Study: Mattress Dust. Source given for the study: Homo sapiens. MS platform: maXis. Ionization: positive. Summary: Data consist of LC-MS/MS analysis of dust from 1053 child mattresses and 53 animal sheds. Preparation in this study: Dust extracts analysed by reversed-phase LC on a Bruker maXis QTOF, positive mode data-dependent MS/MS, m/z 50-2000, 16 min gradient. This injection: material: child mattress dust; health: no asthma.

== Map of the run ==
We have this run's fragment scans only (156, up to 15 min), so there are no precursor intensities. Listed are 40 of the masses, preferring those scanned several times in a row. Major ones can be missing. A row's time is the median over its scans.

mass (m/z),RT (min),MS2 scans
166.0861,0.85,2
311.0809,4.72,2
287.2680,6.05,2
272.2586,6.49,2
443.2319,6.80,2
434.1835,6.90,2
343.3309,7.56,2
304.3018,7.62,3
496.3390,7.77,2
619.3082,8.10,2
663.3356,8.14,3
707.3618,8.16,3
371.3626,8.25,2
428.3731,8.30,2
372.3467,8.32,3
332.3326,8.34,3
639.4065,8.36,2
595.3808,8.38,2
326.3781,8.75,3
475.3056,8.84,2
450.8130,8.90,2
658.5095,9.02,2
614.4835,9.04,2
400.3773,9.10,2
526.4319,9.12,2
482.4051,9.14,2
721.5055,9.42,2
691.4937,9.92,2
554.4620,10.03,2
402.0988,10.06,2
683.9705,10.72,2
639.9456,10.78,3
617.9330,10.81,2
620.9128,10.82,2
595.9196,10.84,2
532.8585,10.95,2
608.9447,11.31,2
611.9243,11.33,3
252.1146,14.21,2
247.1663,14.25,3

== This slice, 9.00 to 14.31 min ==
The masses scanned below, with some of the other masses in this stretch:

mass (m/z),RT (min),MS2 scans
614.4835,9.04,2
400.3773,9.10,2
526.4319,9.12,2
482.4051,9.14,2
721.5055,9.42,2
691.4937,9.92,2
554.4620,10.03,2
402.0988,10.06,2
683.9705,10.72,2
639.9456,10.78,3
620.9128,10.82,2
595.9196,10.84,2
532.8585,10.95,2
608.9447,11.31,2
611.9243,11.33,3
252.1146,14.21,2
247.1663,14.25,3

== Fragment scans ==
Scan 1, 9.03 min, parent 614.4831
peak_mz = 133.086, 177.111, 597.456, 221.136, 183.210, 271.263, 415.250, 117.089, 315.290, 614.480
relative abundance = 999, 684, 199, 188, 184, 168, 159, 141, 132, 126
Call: Tentatively CCCCCCCCCCCCCOCCOCCOCCOCCOCCOCCOCCOCCOCCO or a related isomer (C31H64O10, [M+NH4]+). (p = 0.51).
Assigned peaks: m/z 133.086 C6H13O3+; m/z 183.210 C13H27+; m/z 221.136 C10H21O5+; m/z 271.263 C17H35O2+; m/z 315.290 C19H39O3+; m/z 415.250 C18H39O10+ loss of C13H29N; m/z 597.456 C31H65O10+ loss of NH3; m/z 614.480 precursor
Ranked candidates for C31H64O10 [M+NH4]+: CCCCCCCCCCCCCOCCOCCOCCOCCOCCOCCOCCOCCOCCO 0.37; CC(C)CCCCCCCCCCOCCOCCOCCOCCOCCOCCOCCOCCOCCO 0.06; CCCCCCCCCCC(C)COCCOCCOCCOCCOCCOCCOCCOCCOCCO 0.04; none of these 0.53

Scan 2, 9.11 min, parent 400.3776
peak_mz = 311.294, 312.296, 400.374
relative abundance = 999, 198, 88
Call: Tentatively 2-hydroxyethyl-dimethyl-(2-octadecanoyloxyethyl)azanium, CCCCCCCCCCCCCCCCCC(=O)OCC[N+](C)(C)CCO or a related isomer (C24H50NO3, [M]+). (p = 0.59).
Assigned peaks: m/z 311.294 C20H39O2+ loss of C4H11NO; m/z 400.374 precursor

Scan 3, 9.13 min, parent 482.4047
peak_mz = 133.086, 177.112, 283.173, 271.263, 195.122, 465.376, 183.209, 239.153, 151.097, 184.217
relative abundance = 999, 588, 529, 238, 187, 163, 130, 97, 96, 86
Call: Likely formula C25H52O7 ([M+NH4]+, ion C25H56NO7+). (p = 0.87).
Assigned peaks: m/z 151.097 C6H15O4+; m/z 183.209 C13H27+; m/z 195.122 C8H19O5+; m/z 283.173 C12H27O7+ loss of C13H29N; m/z 465.376 C25H53O7+ loss of NH3
Ranked candidates for C25H52O7 [M+NH4]+: CCCCCCCCCCCCCOCCOCCOCCOCCOCCOCCO 0.24; CCCCCCCCCCCC(C)OCCOCCOCCOCCOCCOCCO (in silico) 0.08; none of these 0.68

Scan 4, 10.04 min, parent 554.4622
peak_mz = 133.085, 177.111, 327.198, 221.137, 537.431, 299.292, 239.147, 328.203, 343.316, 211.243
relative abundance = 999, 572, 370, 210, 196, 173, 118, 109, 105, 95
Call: Tentatively CCCCCCCCCCCCCCCOCCOCCOCCOCCOCCOCCOCCO or a related isomer (C29H60O8, [M+NH4]+). (p = 0.55). Class: Organooxygen compounds.
Assigned peaks: m/z 211.243 C15H31+; m/z 239.147 C10H23O6+; m/z 299.292 C19H39O2+; m/z 327.198 C14H31O8+; m/z 537.431 C29H61O8+ loss of NH3

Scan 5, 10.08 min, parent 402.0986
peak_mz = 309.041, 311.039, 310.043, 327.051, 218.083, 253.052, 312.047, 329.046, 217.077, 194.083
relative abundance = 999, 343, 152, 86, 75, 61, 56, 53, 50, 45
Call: Ranked ion formulas (unconfirmed): C15H20N3O8S+, score 0.10.

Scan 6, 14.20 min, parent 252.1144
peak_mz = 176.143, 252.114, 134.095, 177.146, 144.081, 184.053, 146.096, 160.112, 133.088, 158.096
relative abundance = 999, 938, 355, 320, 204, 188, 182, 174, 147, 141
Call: Mass differences fit C5H8 to 184.053.

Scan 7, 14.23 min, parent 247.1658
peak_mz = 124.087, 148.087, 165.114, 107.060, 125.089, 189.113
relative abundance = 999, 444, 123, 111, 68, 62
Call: Best ion formula, uncertain: C12H19N6+. (p = 0.74).
Assigned peaks: m/z 107.060 C6H7N2+ loss of C6H12N4; m/z 124.087 C6H10N3+ loss of C6H9N3; m/z 148.087 C8H10N3+ loss of C4H9N3; m/z 165.114 C8H13N4+ loss of C4H6N2; m/z 189.113 C10H13N4+ loss of C2H6N2

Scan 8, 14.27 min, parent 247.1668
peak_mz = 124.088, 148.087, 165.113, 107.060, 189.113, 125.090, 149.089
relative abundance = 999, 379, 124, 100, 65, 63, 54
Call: Best ion formula, uncertain: C12H19N6+. (p = 0.74).
Assigned peaks: m/z 107.060 C6H7N2+ loss of C6H12N4; m/z 124.088 C6H10N3+ loss of C6H9N3; m/z 148.087 C8H10N3+ loss of C4H9N3; m/z 165.113 C8H13N4+ loss of C4H6N2; m/z 189.113 C10H13N4+ loss of C2H6N2

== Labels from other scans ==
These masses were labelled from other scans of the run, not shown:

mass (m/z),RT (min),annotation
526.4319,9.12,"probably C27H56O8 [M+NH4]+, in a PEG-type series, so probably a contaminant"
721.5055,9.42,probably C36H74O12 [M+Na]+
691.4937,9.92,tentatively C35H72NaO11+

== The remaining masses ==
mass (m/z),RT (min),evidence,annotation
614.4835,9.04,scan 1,"tentatively CCCCCCCCCCCCCOCCOCCOCCOCCOCCOCCOCCOCCOCCO or an isomer, C31H64O10 [M+NH4]+, usually a lab contaminant"
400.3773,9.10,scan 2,"tentatively 2-hydroxyethyl-dimethyl-(2-octadecanoyloxyethyl)azanium or an isomer, C24H50NO3 [M]+, usually a lab contaminant"
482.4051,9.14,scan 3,"probably C25H52O7 [M+NH4]+, in a PEG-type series, so probably a contaminant"
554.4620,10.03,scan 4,"tentatively CCCCCCCCCCCCCCCOCCOCCOCCOCCOCCOCCOCCO or an isomer, C29H60O8 [M+NH4]+, usually a lab contaminant"
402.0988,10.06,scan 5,no label
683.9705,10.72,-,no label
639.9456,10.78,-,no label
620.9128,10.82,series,"probably a PEG-type polymer or detergent, one of a series 44.026 Da apart in neutral mass"
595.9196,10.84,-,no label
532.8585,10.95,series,"probably a PEG-type polymer or detergent, one of a series 44.026 Da apart in neutral mass"
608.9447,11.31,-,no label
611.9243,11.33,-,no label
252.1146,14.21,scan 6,no label
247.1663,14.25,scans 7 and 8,tentatively C12H19N6+